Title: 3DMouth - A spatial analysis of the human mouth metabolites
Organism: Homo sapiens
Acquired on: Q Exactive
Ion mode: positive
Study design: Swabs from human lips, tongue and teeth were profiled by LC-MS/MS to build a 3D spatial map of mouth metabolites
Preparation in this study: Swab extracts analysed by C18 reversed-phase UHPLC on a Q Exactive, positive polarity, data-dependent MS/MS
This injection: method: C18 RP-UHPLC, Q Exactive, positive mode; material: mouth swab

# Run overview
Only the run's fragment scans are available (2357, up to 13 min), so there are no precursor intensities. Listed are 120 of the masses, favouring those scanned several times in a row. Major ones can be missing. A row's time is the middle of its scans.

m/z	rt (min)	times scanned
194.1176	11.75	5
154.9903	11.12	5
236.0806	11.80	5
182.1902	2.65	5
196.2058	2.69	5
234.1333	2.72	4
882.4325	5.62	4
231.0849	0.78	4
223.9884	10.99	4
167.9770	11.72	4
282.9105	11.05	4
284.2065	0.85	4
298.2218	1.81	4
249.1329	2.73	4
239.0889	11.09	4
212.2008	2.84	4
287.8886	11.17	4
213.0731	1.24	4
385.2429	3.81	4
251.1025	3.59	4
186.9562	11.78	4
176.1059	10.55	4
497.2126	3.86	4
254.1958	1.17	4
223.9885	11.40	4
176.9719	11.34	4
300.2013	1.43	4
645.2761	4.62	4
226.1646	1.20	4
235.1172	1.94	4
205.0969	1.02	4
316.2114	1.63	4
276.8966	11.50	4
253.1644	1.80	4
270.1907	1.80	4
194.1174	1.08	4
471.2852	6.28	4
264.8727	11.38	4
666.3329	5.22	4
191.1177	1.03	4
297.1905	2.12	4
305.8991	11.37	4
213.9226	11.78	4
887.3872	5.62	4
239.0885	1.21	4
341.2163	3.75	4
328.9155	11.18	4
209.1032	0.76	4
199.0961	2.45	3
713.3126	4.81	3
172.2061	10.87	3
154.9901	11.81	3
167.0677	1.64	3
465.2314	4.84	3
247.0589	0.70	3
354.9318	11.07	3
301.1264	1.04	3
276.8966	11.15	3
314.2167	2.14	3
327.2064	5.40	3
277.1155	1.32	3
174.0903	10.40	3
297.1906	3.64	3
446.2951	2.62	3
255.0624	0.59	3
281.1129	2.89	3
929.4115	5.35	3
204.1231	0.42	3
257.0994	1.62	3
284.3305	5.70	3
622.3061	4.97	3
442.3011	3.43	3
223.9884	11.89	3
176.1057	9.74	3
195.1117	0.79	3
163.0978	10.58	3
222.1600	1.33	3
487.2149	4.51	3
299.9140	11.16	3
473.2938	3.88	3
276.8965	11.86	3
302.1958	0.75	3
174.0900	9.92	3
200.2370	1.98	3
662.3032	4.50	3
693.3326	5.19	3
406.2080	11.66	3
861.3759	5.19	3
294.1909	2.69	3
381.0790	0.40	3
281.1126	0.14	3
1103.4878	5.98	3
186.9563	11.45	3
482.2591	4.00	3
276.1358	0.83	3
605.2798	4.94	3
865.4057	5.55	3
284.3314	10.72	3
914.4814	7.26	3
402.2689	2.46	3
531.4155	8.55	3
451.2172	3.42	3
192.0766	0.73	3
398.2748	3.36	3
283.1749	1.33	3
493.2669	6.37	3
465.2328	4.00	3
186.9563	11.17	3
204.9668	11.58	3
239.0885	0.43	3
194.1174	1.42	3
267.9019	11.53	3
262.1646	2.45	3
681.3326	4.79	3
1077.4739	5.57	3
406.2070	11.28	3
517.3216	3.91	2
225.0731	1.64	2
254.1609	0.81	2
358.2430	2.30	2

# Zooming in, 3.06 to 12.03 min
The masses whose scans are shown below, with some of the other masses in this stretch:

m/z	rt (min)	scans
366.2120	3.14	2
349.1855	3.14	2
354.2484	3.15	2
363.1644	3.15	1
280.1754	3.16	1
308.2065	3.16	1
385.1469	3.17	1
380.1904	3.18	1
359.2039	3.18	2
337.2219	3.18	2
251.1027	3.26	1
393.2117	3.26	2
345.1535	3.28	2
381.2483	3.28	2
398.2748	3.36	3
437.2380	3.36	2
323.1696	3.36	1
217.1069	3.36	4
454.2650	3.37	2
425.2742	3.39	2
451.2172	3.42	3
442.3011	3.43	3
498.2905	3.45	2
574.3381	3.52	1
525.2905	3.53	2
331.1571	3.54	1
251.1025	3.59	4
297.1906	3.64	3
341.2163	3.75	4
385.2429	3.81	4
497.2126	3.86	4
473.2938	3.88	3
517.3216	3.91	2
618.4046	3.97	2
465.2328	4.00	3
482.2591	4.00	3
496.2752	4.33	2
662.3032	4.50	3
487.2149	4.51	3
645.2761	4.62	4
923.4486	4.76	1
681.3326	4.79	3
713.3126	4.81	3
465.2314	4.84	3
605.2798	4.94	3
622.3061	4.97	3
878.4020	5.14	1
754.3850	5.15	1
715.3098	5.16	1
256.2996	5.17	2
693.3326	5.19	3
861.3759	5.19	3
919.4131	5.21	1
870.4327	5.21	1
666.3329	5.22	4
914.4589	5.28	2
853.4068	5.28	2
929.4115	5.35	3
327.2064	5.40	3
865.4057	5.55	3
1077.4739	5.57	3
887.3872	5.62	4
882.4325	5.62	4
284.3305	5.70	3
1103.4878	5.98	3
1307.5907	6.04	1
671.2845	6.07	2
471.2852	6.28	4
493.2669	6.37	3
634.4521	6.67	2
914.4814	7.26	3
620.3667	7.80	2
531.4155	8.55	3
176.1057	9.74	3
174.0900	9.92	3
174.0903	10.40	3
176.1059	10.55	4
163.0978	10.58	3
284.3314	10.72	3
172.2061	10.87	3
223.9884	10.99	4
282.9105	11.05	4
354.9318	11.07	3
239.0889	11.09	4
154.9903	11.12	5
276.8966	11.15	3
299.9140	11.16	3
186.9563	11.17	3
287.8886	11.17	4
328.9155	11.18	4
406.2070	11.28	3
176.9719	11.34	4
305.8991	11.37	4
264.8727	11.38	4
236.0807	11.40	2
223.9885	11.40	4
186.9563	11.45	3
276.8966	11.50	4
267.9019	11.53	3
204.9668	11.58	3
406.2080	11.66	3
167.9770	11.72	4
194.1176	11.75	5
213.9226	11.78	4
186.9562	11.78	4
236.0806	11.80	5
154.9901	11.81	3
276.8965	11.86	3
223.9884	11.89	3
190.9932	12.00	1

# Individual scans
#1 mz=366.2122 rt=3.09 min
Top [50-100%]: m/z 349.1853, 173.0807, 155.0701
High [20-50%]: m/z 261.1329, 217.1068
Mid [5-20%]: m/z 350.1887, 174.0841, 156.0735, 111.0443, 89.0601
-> Ion C16H32NO8+, likely [M+NH4]+ of C16H28O8; structure open.
Annotated peaks: 349.1853 = C16H29O8+ (loss of NH3); 261.1329 = C12H21O6+; 217.1068 = C10H17O5+; 111.0443 = C6H7O2+; 89.0601 = C4H9O2+

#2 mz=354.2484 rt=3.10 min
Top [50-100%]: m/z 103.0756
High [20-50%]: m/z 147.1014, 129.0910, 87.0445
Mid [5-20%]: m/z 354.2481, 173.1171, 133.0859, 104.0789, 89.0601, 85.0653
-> Ion C16H36NO7+, likely [M+NH4]+ of C16H32O7; structure open. Likely class: Organooxygen compounds.
Annotated peaks: 354.2481 = C16H36NO7+ precursor; 173.1171 = C9H17O3+; 147.1014 = C7H15O3+; 129.0910 = C7H13O2+; 103.0756 = C5H11O2+; 89.0601 = C4H9O2+; 87.0445 = C4H7O2+; 85.0653 = C5H9O+

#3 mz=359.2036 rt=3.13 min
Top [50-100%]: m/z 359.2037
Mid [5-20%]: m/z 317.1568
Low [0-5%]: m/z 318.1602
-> Comes out with scan 2, and the two masses fit one molecule, C16H32O7, as [M+NH4]+ there and [M+Na]+ here. So this ion is probably C16H32NaO7+.
Candidates for C16H32O7 [M+Na]+, with the chance of each: C=CCOCCOCCOCCOCCOCCOCCOC (20%); not listed (80%)
Annotated peaks: 359.2037 = C16H32NaO7+ precursor; 317.1568 = C13H26NaO7+ (loss of C3H6)

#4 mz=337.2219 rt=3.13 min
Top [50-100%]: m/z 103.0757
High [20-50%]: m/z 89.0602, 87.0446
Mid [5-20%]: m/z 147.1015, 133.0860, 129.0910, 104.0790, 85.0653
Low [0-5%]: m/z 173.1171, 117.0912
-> Elutes with scan 2, and together they fit one molecule, C16H32O7, as [M+NH4]+ there and [M+H]+ here. The ion is then C16H33O7+.
Candidates for C16H32O7 [M+H]+, with the chance of each: C=CCOCCOCCOCCOCCOCCOCCOC (45%); not listed (55%)
Annotated peaks: 147.1015 = C7H15O3+; 129.0910 = C7H13O2+; 103.0757 = C5H11O2+; 89.0602 = C4H9O2+; 87.0446 = C4H7O2+; 85.0653 = C5H9O+

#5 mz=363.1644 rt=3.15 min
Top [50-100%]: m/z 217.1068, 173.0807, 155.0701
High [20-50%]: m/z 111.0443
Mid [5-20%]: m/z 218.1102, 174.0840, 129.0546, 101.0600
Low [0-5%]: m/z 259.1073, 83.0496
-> Tentatively O=C(O)CCCCC(=O)OCCOCCOC(=O)CCCCC(=O)O (C16H26O9, [M+H]+). Likely class: Carboxylic acids and derivatives.
Candidates for C16H26O9 [M+H]+, with the chance of each: O=C(O)CCCCC(=O)OCCOCCOC(=O)CCCCC(=O)O (57%); not listed (43%)
Annotated peaks: 217.1068 = C10H17O5+; 129.0546 = C6H9O3+; 111.0443 = C6H7O2+; 101.0600 = C5H9O2+; 83.0496 = C5H7O+

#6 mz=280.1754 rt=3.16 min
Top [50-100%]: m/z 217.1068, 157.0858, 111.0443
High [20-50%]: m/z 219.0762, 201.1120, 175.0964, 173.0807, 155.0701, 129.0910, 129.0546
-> Ion C12H26NO6+, likely [M+NH4]+ of C12H22O6; structure open.
Candidates for C12H22O6 [M+NH4]+, with the chance of each: CCOC(=O)CCCCC(=O)OCCOCCO (in silico) (18%); not listed (82%)
Annotated peaks: 217.1068 = C10H17O5+; 201.1120 = C10H17O4+; 175.0964 = C8H15O4+; 129.0910 = C7H13O2+; 129.0546 = C6H9O3+; 111.0443 = C6H7O2+

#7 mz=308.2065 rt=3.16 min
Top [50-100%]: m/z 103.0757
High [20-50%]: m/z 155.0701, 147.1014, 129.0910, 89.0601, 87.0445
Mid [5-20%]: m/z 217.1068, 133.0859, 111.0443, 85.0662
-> Ion C14H30NO6+, likely [M+NH4]+ of C14H26O6; structure open.
Candidates for C14H26O6 [M+NH4]+, with the chance of each: bis(2-ethoxyethyl) hexanedioate, CCOCCOC(=O)CCCCC(=O)OCCOCC (10%); 1-O-butyl 6-O-[2-(2-hydroxyethoxy)ethyl] hexanedioate, CCCCOC(=O)CCCCC(=O)OCCOCCO (7%); 6-[2-(2-butoxyethoxy)ethoxy]-6-oxohexanoic acid, CCCCOCCOCCOC(=O)CCCCC(=O)O (4%); not listed (79%)
Annotated peaks: 147.1014 = C7H15O3+; 129.0910 = C7H13O2+; 111.0443 = C6H7O2+; 103.0757 = C5H11O2+; 89.0601 = C4H9O2+; 87.0445 = C4H7O2+; 85.0662 = C5H9O+

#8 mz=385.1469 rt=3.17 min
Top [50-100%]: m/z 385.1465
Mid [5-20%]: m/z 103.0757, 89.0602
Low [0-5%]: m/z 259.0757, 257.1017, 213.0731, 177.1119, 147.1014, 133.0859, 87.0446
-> Elutes with scan 5, and together they fit one molecule, C16H26O9, as [M+H]+ there and [M+Na]+ here. So this ion is probably C16H26NaO9+.
Annotated peaks: 385.1465 = C16H26NaO9+ precursor; 213.0731 = C8H14NaO5+; 177.1119 = C8H17O4+; 147.1014 = C7H15O3+; 103.0757 = C5H11O2+; 89.0602 = C4H9O2+; 87.0446 = C4H7O2+

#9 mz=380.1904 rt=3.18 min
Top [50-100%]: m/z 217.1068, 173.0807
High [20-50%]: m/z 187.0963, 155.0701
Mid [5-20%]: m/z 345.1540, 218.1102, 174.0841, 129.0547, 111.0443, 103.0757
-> Appears at about the same time as scan 5, and the two masses fit one molecule, C16H26O9, as [M+H]+ there and [M+NH4]+ here. Likely O=C(O)CCCCC(=O)OCCOCCOC(=O)CCCCC(=O)O (C16H26O9, [M+NH4]+).
Candidates for C16H26O9 [M+NH4]+, with the chance of each: O=C(O)CCCCC(=O)OCCOCCOC(=O)CCCCC(=O)O (76%); not listed (24%)
Annotated peaks: 345.1540 = C16H25O8+ (loss of H2O + NH3); 217.1068 = C10H17O5+; 187.0963 = C9H15O4+; 129.0547 = C6H9O3+; 111.0443 = C6H7O2+; 103.0757 = C5H11O2+

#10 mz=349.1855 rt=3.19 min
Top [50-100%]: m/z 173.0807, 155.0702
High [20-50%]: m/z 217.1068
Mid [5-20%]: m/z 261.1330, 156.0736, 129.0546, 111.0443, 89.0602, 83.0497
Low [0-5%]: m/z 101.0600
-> Comes out with scan 1, and the two masses fit one molecule, C16H28O8, as [M+NH4]+ there and [M+H]+ here. So this ion is probably C16H29O8+.
Annotated peaks: 261.1330 = C12H21O6+ (loss of C4H8O2); 217.1068 = C10H17O5+; 129.0546 = C6H9O3+; 111.0443 = C6H7O2+; 101.0600 = C5H9O2+; 89.0602 = C4H9O2+; 83.0497 = C5H7O+

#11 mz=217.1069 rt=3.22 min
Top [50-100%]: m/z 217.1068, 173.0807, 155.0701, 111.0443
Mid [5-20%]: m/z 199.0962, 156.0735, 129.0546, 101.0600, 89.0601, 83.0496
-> Composition C10H17O5+; not identified further.
Annotated peaks: 217.1068 = C10H17O5+ precursor; 199.0962 = C10H15O4+ (loss of H2O); 129.0546 = C6H9O3+ (loss of C4H8O2); 111.0443 = C6H7O2+; 101.0600 = C5H9O2+; 89.0601 = C4H9O2+; 83.0496 = C5H7O+

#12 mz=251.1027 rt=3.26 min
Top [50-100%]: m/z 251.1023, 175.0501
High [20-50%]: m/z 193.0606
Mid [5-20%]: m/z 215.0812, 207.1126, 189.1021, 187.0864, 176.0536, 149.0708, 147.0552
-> Ion C12H15N2O4+, likely [M+H]+ of C12H14N2O4; structure open.
Annotated peaks: 251.1023 = C12H15N2O4+ precursor; 215.0812 = C12H11N2O2+ (loss of 2 H2O); 207.1126 = C11H15N2O2+ (loss of CO2); 193.0606 = C9H9N2O3+ (loss of C3H6O); 189.1021 = C11H13N2O+ (loss of CH2O3); 187.0864 = C11H11N2O+ (loss of CH2O2 + H2O); 175.0501 = C9H7N2O2+ (loss of C3H8O2); 149.0708 = C8H9N2O+; 147.0552 = C8H7N2O+

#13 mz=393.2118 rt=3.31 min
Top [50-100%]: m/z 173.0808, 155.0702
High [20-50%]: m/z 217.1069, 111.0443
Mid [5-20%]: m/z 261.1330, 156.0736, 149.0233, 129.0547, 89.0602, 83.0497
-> Ion C18H33O9+, likely [M+H]+ of C18H32O9; structure open.
Annotated peaks: 261.1330 = C12H21O6+; 217.1069 = C10H17O5+; 149.0233 = C8H5O3+; 129.0547 = C6H9O3+; 111.0443 = C6H7O2+; 89.0602 = C4H9O2+; 83.0497 = C5H7O+

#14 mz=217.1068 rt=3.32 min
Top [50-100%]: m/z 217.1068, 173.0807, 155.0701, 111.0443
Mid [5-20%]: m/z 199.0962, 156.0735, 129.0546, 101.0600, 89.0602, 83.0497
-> Composition C10H17O5+; not identified further. May be an in-source fragment.
Annotated peaks: 217.1068 = C10H17O5+ precursor; 199.0962 = C10H15O4+ (loss of H2O); 129.0546 = C6H9O3+ (loss of C4H8O2); 111.0443 = C6H7O2+; 101.0600 = C5H9O2+; 89.0602 = C4H9O2+; 83.0497 = C5H7O+

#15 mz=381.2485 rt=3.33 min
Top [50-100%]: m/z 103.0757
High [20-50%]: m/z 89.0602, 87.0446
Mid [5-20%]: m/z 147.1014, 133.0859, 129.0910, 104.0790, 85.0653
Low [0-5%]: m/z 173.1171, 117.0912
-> Ion C18H37O8+, likely [M+H]+ of C18H36O8; structure open.
Candidates for C18H36O8 [M+H]+, with the chance of each: C=CCOCCOCCOCCOCCOCCOCCOCCOC (43%); C=C(C)OCCOCCOCCOCCOCCOCCOCCOC (in silico) (3%); not listed (54%)
Annotated peaks: 173.1171 = C9H17O3+; 147.1014 = C7H15O3+; 129.0910 = C7H13O2+; 117.0912 = C6H13O2+; 103.0757 = C5H11O2+; 89.0602 = C4H9O2+; 87.0446 = C4H7O2+; 85.0653 = C5H9O+

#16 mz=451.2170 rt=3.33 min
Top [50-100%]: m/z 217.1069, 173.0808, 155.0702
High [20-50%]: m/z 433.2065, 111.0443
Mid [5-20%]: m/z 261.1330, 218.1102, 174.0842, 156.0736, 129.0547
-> Ion C20H35O11+, likely [M+H]+ of C20H34O11; structure open.
Candidates for C20H34O11 [M+H]+, with the chance of each: O=C(O)CCCCC(=O)OCCOCCOC(=O)CCCCC(=O)OCCOCCO (in silico) (8%); O=C(CCCCC(=O)OCCOCCOC(=O)CCCCC(=O)OCCO)OCCO (in silico) (6%); not listed (86%)
Annotated peaks: 433.2065 = C20H33O10+ (loss of H2O); 261.1330 = C12H21O6+; 217.1069 = C10H17O5+; 129.0547 = C6H9O3+; 111.0443 = C6H7O2+

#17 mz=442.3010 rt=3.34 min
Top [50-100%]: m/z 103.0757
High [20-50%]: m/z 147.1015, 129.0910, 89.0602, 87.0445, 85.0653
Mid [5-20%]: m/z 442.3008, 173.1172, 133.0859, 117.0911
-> Ion C20H44NO9+, likely [M+NH4]+ of C20H40O9; structure open.
Candidates for C20H40O9 [M+NH4]+, with the chance of each: C=CCOCCOCCOCCOCCOCCOCCOCCOCCOC (44%); COCCOCCOCCOCCOCCOCCOCCC(=O)OC(C)(C)C (4%); C=C(C)OCCOCCOCCOCCOCCOCCOCCOCCOC (in silico) (3%); not listed (49%)
Annotated peaks: 442.3008 = C20H44NO9+ precursor; 173.1172 = C9H17O3+; 147.1015 = C7H15O3+; 129.0910 = C7H13O2+; 117.0911 = C6H13O2+; 103.0757 = C5H11O2+; 89.0602 = C4H9O2+; 87.0445 = C4H7O2+; 85.0653 = C5H9O+

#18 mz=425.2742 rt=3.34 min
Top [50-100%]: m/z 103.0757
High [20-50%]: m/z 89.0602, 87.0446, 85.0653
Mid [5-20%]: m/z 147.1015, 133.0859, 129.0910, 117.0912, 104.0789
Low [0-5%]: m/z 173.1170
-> Elutes with scan 17, and the two masses fit one molecule, C20H40O9, as [M+NH4]+ there and [M+H]+ here. The ion is then C20H41O9+.
Candidates for C20H40O9 [M+H]+, with the chance of each: C=CCOCCOCCOCCOCCOCCOCCOCCOCCOC (47%); C=C(C)OCCOCCOCCOCCOCCOCCOCCOCCOC (in silico) (3%); not listed (50%)
Annotated peaks: 173.1170 = C9H17O3+; 147.1015 = C7H15O3+; 129.0910 = C7H13O2+; 117.0912 = C6H13O2+; 103.0757 = C5H11O2+; 89.0602 = C4H9O2+; 87.0446 = C4H7O2+; 85.0653 = C5H9O+

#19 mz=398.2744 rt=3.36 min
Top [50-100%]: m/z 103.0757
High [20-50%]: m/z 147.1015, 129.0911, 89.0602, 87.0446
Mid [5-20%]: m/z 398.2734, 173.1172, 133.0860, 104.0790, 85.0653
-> Elutes with scan 15, and the two masses fit one molecule, C18H36O8, as [M+H]+ there and [M+NH4]+ here. Tentatively C=CCOCCOCCOCCOCCOCCOCCOCCOC (C18H36O8, [M+NH4]+).
Candidates for C18H36O8 [M+NH4]+, with the chance of each: C=CCOCCOCCOCCOCCOCCOCCOCCOC (69%); not listed (31%)
Annotated peaks: 398.2734 = C18H40NO8+ precursor; 173.1172 = C9H17O3+; 147.1015 = C7H15O3+; 129.0911 = C7H13O2+; 103.0757 = C5H11O2+; 89.0602 = C4H9O2+; 87.0446 = C4H7O2+; 85.0653 = C5H9O+

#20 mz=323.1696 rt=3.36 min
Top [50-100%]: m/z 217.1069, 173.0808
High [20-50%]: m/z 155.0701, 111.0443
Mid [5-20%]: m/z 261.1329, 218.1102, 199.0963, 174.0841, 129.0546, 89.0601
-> Composition C14H27O8+; not identified further.
Annotated peaks: 261.1329 = C12H21O6+ (loss of C2H6O2); 217.1069 = C10H17O5+; 129.0546 = C6H9O3+; 111.0443 = C6H7O2+; 89.0601 = C4H9O2+

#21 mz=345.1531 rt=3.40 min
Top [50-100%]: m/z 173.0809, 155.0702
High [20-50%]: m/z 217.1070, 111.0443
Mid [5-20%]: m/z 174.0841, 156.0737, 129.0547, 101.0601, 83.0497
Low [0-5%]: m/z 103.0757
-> Composition C14H26NaO8+; not identified further. Another ion of the same compound would help confirm this.
Annotated peaks: 129.0547 = C6H9O3+; 111.0443 = C6H7O2+; 103.0757 = C5H11O2+; 101.0601 = C5H9O2+; 83.0497 = C5H7O+

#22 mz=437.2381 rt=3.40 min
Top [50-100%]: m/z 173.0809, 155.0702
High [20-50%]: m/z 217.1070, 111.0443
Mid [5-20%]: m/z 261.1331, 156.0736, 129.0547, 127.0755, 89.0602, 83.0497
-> Ion C20H37O10+, likely [M+H]+ of C20H36O10; structure open.
Candidates for C20H36O10 [M+H]+, with the chance of each: O=C1CCCCC(=O)OCCOCCOCCOCCOCCOCCOCCO1 (in silico) (14%); not listed (86%)
Annotated peaks: 261.1331 = C12H21O6+; 217.1070 = C10H17O5+; 129.0547 = C6H9O3+; 127.0755 = C7H11O2+; 111.0443 = C6H7O2+; 89.0602 = C4H9O2+; 83.0497 = C5H7O+

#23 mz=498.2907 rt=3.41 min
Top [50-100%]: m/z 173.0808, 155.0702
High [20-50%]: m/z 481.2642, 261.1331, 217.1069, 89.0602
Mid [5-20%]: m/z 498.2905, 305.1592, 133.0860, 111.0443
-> Ion C22H44NO11+, likely [M+NH4]+ of C22H40O11; structure open. Likely class: Carboxylic acids and derivatives.
Annotated peaks: 498.2905 = C22H44NO11+ precursor; 481.2642 = C22H41O11+ (loss of NH3); 305.1592 = C14H25O7+; 261.1331 = C12H21O6+; 217.1069 = C10H17O5+; 111.0443 = C6H7O2+; 89.0602 = C4H9O2+

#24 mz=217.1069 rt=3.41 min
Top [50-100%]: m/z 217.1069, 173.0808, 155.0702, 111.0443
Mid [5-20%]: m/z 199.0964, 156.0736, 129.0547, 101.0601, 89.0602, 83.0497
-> Composition C10H17O5+; not identified further. May be an in-source fragment.
Annotated peaks: 217.1069 = C10H17O5+ precursor; 199.0964 = C10H15O4+ (loss of H2O); 129.0547 = C6H9O3+ (loss of C4H8O2); 111.0443 = C6H7O2+; 101.0601 = C5H9O2+; 89.0602 = C4H9O2+; 83.0497 = C5H7O+

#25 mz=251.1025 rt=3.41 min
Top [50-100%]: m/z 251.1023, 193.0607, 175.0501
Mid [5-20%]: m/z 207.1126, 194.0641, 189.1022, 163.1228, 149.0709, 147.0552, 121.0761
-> Ion C12H15N2O4+, likely [M+H]+ of C12H14N2O4; structure open.
Annotated peaks: 251.1023 = C12H15N2O4+ precursor; 207.1126 = C11H15N2O2+ (loss of CO2); 193.0607 = C9H9N2O3+ (loss of C3H6O); 189.1022 = C11H13N2O+ (loss of CH2O3); 175.0501 = C9H7N2O2+ (loss of C3H8O2); 163.1228 = C10H15N2+ (loss of C2O4); 149.0709 = C8H9N2O+; 147.0552 = C8H7N2O+; 121.0761 = C7H9N2+

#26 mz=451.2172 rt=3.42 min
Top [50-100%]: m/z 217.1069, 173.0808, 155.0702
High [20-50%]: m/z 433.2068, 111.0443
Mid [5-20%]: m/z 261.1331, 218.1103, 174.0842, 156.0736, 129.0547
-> Ion C20H35O11+, likely [M+H]+ of C20H34O11; structure open.
Candidates for C20H34O11 [M+H]+, with the chance of each: O=C(O)CCCCC(=O)OCCOCCOC(=O)CCCCC(=O)OCCOCCO (in silico) (8%); O=C(CCCCC(=O)OCCOCCOC(=O)CCCCC(=O)OCCO)OCCO (in silico) (6%); not listed (86%)
Annotated peaks: 433.2068 = C20H33O10+ (loss of H2O); 261.1331 = C12H21O6+; 217.1069 = C10H17O5+; 129.0547 = C6H9O3+; 111.0443 = C6H7O2+

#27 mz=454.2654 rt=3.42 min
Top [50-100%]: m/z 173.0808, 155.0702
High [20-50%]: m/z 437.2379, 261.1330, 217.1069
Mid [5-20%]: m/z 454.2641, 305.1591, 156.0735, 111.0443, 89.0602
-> Comes out with scan 22, and the two masses fit one molecule, C20H36O10, as [M+H]+ there and [M+NH4]+ here. So this ion is probably C20H40NO10+.
Candidates for C20H36O10 [M+NH4]+, with the chance of each: O=C1CCCCC(=O)OCCOCCOCCOCCOCCOCCOCCO1 (in silico) (15%); not listed (85%)
Annotated peaks: 454.2641 = C20H40NO10+ precursor; 437.2379 = C20H37O10+ (loss of NH3); 305.1591 = C14H25O7+; 261.1330 = C12H21O6+; 217.1069 = C10H17O5+; 111.0443 = C6H7O2+; 89.0602 = C4H9O2+

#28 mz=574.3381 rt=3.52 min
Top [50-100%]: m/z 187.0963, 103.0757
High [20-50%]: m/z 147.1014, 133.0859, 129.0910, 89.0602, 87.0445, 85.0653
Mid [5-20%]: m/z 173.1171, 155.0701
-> Ion C25H52NO13+, likely [M+NH4]+ of C25H48O13; structure open. This scan alone may not settle the call.
Annotated peaks: 187.0963 = C9H15O4+; 173.1171 = C9H17O3+; 147.1014 = C7H15O3+; 129.0910 = C7H13O2+; 103.0757 = C5H11O2+; 89.0602 = C4H9O2+; 87.0445 = C4H7O2+; 85.0653 = C5H9O+

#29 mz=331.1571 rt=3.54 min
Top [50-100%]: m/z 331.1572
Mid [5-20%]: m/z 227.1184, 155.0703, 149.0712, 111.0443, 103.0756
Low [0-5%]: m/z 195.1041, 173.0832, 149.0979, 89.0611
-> Fragments with one fitting formula: 89.0611 C4H9O2+.

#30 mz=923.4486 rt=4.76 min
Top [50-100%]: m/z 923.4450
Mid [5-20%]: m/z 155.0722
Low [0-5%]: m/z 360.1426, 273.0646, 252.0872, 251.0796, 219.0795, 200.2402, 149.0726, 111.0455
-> No confident match or formula.

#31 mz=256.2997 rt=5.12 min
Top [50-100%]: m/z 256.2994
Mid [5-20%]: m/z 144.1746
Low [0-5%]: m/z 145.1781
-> Composition C17H38N+; not identified further. Likely class: Organonitrogen compounds.
Annotated peaks: 256.2994 = C17H38N+ precursor; 144.1746 = C9H22N+

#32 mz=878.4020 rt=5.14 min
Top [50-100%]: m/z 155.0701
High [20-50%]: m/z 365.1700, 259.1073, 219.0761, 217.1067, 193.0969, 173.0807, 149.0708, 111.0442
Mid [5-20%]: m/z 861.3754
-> Best ion formula, uncertain: C41H60N5O16+.
Annotated peaks: 861.3754 = C41H57N4O16+ (loss of NH3); 219.0761 = C11H11N2O3+; 193.0969 = C10H13N2O2+; 149.0708 = C8H9N2O+; 111.0442 = C6H7O2+

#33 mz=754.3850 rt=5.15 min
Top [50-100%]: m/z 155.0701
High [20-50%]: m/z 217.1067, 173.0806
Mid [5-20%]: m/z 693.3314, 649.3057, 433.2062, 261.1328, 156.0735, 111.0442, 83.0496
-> Ion C34H60NO17+, likely [M+NH4]+ of C34H56O17; structure open.
Annotated peaks: 693.3314 = C32H53O16+ (loss of C2H7NO); 649.3057 = C30H49O15+; 433.2062 = C20H33O10+; 261.1328 = C12H21O6+; 217.1067 = C10H17O5+; 111.0442 = C6H7O2+; 83.0496 = C5H7O+

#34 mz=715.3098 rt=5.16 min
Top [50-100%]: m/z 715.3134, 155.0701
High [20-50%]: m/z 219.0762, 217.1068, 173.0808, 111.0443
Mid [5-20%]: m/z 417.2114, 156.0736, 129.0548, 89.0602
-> Best ion formula, uncertain: C32H52NaO16+. Another ion of the same compound would help confirm this.
Annotated peaks: 715.3134 = C32H52NaO16+ precursor; 129.0548 = C6H9O3+; 111.0443 = C6H7O2+; 89.0602 = C4H9O2+

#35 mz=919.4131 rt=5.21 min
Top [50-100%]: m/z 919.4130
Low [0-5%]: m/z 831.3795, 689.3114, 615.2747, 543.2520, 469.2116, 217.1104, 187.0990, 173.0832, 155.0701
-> Ion C41H68NaO21+, likely [M+Na]+ of C41H68O21; structure open. Another ion of the same compound would help confirm this.
Annotated peaks: 919.4130 = C41H68NaO21+ precursor; 615.2747 = C22H47O19+; 543.2520 = C26H39O12+; 217.1104 = C10H17O5+; 187.0990 = C9H15O4+

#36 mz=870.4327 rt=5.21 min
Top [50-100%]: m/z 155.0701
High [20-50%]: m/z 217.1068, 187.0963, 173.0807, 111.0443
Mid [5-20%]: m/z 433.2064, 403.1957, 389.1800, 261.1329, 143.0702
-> Ion C39H68NO20+, likely [M+NH4]+ of C39H64O20; structure open.
Candidates for C39H64O20 [M+NH4]+, with the chance of each: COC(=O)CCCCC(=O)OCCOCCOC(=O)CCCCC(=O)OCCOCCOC(=O)CCCCC(=O)OCCOCCOC(=O)CCCCC(=O)OCCO (in silico) (13%); not listed (87%)
Annotated peaks: 261.1329 = C12H21O6+; 217.1068 = C10H17O5+; 187.0963 = C9H15O4+; 143.0702 = C7H11O3+; 111.0443 = C6H7O2+

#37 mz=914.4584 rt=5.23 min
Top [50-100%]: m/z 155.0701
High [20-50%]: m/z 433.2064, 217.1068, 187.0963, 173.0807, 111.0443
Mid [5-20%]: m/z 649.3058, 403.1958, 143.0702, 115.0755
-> Comes out with scan 35, and the two masses fit one molecule, C41H68O21, as [M+Na]+ there and [M+NH4]+ here. The ion is then C41H72NO21+.
Annotated peaks: 649.3058 = C30H49O15+; 217.1068 = C10H17O5+; 187.0963 = C9H15O4+; 143.0702 = C7H11O3+; 115.0755 = C6H11O2+; 111.0443 = C6H7O2+

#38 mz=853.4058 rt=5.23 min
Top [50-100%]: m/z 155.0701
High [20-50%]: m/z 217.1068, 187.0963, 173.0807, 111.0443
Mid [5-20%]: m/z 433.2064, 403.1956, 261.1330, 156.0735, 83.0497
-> Elutes with scan 36, and together they fit one molecule, C39H64O20, as [M+NH4]+ there and [M+H]+ here. So this ion is probably C39H65O20+.
Candidates for C39H64O20 [M+H]+, with the chance of each: COC(=O)CCCCC(=O)OCCOCCOC(=O)CCCCC(=O)OCCOCCOC(=O)CCCCC(=O)OCCOCCOC(=O)CCCCC(=O)OCCO (in silico) (11%); not listed (89%)
Annotated peaks: 261.1330 = C12H21O6+; 217.1068 = C10H17O5+; 187.0963 = C9H15O4+; 111.0443 = C6H7O2+; 83.0497 = C5H7O+

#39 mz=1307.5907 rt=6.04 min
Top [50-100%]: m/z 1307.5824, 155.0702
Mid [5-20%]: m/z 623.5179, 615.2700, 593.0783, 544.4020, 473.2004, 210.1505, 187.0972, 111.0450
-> Best ion formula, uncertain: C61H95O30+.
Candidates for C61H94O30 [M+H]+, with the chance of each: CC(=O)OC1C(C)OC(OC(=O)C23CCC(C)(C)CC2C2=CCC4C5(C)CC(O)C(OC6OC(OC=O)C(O)C(OC7OCC(O)C(O)C7O)C6O)C(C)(C(=O)O)C5CCC4(C)C2(C)CC3)C(OC2OC(C)C(OC3OC(CO)C(O)C(O)C3O)C(O)C2O)C1O (20%); Herniariasaponin 7, CC(=O)OC1C(C)OC(OC(=O)C23CCC(C)(C)CC2C2=CCC4C5(C)CC(O)C(OC6OC(C(=O)O)C(O)C(O)C6O)C(C)(C(=O)O)C5CCC4(C)C2(C)CC3)C(OC2OC(C)C(O)C(OC3OC(CO)C(O)C(O)C3O)C2O)C1OC1OCC(O)(CO)C1O (6%); CC(=O)OC1C(C)OC(OC(=O)C23CCC(C)(C)CC2C2=CCC4C5(C)CC(O)C(OC6OC(C(=O)O)C(O)C(OC7OCC(O)C(O)C7O)C6O)C(C)(C(=O)O)C5CCC4(C)C2(C)CC3)C(OC2OC(C)C(OC3OC(CO)C(O)C(O)C3O)C(O)C2O)C1O (6%); not listed (68%)
Annotated peaks: 1307.5824 = C61H95O30+ precursor; 187.0972 = C9H15O4+; 111.0450 = C6H7O2+

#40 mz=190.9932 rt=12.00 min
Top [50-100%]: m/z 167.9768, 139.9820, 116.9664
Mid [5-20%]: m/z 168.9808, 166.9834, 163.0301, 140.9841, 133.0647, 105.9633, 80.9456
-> Likely inorganic or metal-containing ion.

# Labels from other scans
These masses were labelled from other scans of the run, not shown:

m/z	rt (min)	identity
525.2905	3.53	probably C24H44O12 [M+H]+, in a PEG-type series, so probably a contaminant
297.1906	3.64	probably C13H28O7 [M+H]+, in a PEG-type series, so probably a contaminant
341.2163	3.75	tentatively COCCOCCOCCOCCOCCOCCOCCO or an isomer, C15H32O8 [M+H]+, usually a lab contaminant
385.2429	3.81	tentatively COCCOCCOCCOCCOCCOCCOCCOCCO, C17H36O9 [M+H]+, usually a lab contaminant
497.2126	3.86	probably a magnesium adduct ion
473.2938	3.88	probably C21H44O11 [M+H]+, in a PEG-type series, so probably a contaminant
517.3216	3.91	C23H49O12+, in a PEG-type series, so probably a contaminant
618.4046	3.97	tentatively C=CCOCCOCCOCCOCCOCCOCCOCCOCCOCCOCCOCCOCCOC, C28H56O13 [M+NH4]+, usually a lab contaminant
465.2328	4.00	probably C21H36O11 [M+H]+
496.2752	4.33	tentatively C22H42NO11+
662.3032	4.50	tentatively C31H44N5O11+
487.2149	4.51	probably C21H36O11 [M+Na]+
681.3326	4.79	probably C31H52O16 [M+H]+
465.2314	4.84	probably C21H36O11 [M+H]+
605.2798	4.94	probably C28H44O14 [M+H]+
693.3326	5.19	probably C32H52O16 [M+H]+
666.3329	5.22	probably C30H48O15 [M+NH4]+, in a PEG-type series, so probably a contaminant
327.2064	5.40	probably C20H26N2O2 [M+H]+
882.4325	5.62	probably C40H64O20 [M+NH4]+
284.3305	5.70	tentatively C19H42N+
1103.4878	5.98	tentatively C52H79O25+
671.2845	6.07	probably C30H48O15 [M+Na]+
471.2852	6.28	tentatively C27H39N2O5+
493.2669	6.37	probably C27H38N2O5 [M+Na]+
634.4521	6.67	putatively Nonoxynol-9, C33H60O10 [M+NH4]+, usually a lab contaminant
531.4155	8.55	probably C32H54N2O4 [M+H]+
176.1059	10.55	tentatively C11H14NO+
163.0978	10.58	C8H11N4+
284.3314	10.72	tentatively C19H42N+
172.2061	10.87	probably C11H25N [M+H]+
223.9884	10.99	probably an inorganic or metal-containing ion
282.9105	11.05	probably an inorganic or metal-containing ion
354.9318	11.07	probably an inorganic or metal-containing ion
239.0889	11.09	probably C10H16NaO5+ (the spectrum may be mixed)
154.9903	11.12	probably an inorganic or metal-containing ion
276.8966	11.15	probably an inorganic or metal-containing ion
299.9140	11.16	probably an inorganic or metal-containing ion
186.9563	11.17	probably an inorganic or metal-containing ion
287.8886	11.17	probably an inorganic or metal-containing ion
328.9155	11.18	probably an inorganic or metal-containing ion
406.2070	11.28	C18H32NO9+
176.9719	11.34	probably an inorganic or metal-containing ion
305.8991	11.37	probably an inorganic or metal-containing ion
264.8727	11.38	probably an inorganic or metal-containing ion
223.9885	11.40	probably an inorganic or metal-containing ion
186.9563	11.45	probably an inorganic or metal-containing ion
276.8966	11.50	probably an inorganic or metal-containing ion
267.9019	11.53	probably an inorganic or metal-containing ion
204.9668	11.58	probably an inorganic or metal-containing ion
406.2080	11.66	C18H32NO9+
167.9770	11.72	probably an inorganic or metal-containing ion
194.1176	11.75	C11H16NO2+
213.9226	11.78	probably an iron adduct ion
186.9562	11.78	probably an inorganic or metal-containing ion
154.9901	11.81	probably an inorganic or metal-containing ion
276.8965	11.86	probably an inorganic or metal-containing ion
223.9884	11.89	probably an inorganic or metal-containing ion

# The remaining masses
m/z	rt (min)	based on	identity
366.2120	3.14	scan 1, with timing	probably [M+NH4]+ of the molecule that gives 349.1855 (C16H28O8), in a PEG-type series, so probably a contaminant
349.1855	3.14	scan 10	probably C16H28O8 [M+H]+, in a PEG-type series, so probably a contaminant
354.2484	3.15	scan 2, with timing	probably [M+NH4]+ of the molecule that gives 337.2219 (C16H32O7), in a PEG-type series, so probably a contaminant
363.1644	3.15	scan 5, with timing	probably [M+H]+ of the molecule that gives 380.1904 (likely O=C(O)CCCCC(=O)OCCOCCOC(=O)CCCCC(=O)O), usually a lab contaminant
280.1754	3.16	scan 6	probably C12H22O6 [M+NH4]+
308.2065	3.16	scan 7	probably C14H26O6 [M+NH4]+
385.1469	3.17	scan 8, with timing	probably [M+Na]+ of the molecule that gives 380.1904 (likely O=C(O)CCCCC(=O)OCCOCCOC(=O)CCCCC(=O)O), usually a lab contaminant
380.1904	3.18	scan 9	likely O=C(O)CCCCC(=O)OCCOCCOC(=O)CCCCC(=O)O, C16H26O9 [M+NH4]+, usually a lab contaminant
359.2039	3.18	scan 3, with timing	probably [M+Na]+ of the molecule that gives 337.2219 (C16H32O7), in a PEG-type series, so probably a contaminant
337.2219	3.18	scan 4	probably C16H32O7 [M+H]+, in a PEG-type series, so probably a contaminant
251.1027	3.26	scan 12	probably C12H14N2O4 [M+H]+
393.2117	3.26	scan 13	probably C18H32O9 [M+H]+, in a PEG-type series, so probably a contaminant
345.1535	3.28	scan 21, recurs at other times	probably C14H26NaO8+ (perhaps background, or a peak's tail)
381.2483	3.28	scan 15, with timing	probably [M+H]+ of the molecule that gives 398.2748 (tentatively C=CCOCCOCCOCCOCCOCCOCCOCCOC), usually a lab contaminant
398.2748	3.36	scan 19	tentatively C=CCOCCOCCOCCOCCOCCOCCOCCOC, C18H36O8 [M+NH4]+, usually a lab contaminant
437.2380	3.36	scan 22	probably C20H36O10 [M+H]+, in a PEG-type series, so probably a contaminant
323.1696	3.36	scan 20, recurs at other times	C14H27O8+ (perhaps background, or a peak's tail)
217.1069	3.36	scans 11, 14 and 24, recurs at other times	C10H17O5+ (perhaps background, or a peak's tail)
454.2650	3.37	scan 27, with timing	probably [M+NH4]+ of the molecule that gives 437.2380 (C20H36O10), in a PEG-type series, so probably a contaminant
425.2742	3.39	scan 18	probably C20H40O9 [M+H]+, in a PEG-type series, so probably a contaminant
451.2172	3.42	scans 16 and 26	probably C20H34O11 [M+H]+, in a PEG-type series, so probably a contaminant
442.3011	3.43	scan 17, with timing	probably [M+NH4]+ of the molecule that gives 425.2742 (C20H40O9), in a PEG-type series, so probably a contaminant
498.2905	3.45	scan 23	probably C22H40O11 [M+NH4]+, in a PEG-type series, so probably a contaminant
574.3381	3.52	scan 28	probably C25H48O13 [M+NH4]+
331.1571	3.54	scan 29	no label
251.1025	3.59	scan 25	probably C12H14N2O4 [M+H]+
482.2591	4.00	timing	probably [M+NH4]+ of the molecule that gives 465.2328 (C21H36O11)
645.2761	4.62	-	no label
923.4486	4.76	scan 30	no label
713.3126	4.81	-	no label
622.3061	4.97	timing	probably [M+NH4]+ of the molecule that gives 605.2798 (C28H44O14)
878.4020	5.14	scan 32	tentatively C41H60N5O16+
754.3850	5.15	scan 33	probably C34H56O17 [M+NH4]+, in a PEG-type series, so probably a contaminant
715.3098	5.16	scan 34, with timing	probably [M+Na]+ of the molecule that gives 693.3326 (C32H52O16)
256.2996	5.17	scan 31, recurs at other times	C17H38N+ (perhaps background, or a peak's tail)
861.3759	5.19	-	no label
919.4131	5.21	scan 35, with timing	probably [M+Na]+ of the molecule that gives 914.4589 (C41H68O21)
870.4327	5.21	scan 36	probably C39H64O20 [M+NH4]+
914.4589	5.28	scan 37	probably C41H68O21 [M+NH4]+
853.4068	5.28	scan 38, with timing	probably [M+H]+ of the molecule that gives 870.4327 (C39H64O20)
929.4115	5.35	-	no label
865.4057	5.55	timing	probably [M+H]+ of the molecule that gives 882.4325 (C40H64O20)
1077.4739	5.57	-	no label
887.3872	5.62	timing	probably [M+Na]+ of the molecule that gives 882.4325 (C40H64O20)
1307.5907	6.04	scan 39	tentatively C61H95O30+
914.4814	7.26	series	probably an ethoxylated polymer, in a series with steps of C2H4O
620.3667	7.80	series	probably an ethoxylated polymer, in a series with steps of C2H4O
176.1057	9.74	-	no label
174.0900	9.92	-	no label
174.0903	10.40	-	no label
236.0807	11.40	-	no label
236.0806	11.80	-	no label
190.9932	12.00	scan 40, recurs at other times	probably an inorganic or metal-containing ion (perhaps background, or a peak's tail)

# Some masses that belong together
- At 3.14 min, 2 masses probably come from one molecule, C16H28O8, in a PEG-type series, so probably a contaminant: 349.1855 [M+H]+ and 366.2120 [M+NH4]+.
- At 3.18 min, 3 masses probably come from one molecule, likely O=C(O)CCCCC(=O)OCCOCCOC(=O)CCCCC(=O)O (C16H26O9), usually a lab contaminant: 380.1904 [M+NH4]+, 363.1644 [M+H]+ and 385.1469 [M+Na]+.
- At 3.18 min, 3 masses probably come from one molecule, C16H32O7, in a PEG-type series, so probably a contaminant: 337.2219 [M+H]+, 359.2039 [M+Na]+ and 354.2484 [M+NH4]+.
- At 3.36 min, 2 masses probably come from one molecule, tentatively C=CCOCCOCCOCCOCCOCCOCCOCCOC (C18H36O8), usually a lab contaminant: 398.2748 [M+NH4]+ and 381.2483 [M+H]+.
- At 3.36 min, 2 masses probably come from one molecule, C20H36O10, in a PEG-type series, so probably a contaminant: 437.2380 [M+H]+ and 454.2650 [M+NH4]+.
- At 3.39 min, 2 masses probably come from one molecule, C20H40O9, in a PEG-type series, so probably a contaminant: 425.2742 [M+H]+ and 442.3011 [M+NH4]+.
- At 4.00 min, 2 masses probably come from one molecule, C21H36O11: 465.2328 [M+H]+ and 482.2591 [M+NH4]+.
- At 4.94 min, 2 masses probably come from one molecule, C28H44O14: 605.2798 [M+H]+ and 622.3061 [M+NH4]+.
- At 5.19 min, 2 masses probably come from one molecule, C32H52O16: 693.3326 [M+H]+ and 715.3098 [M+Na]+.
- At 5.21 min, 2 masses probably come from one molecule, C39H64O20: 870.4327 [M+NH4]+ and 853.4068 [M+H]+.
- At 5.28 min, 2 masses probably come from one molecule, C41H68O21: 914.4589 [M+NH4]+ and 919.4131 [M+Na]+.
- At 5.62 min, 3 masses probably come from one molecule, C40H64O20: 882.4325 [M+NH4]+, 865.4057 [M+H]+ and 887.3872 [M+Na]+.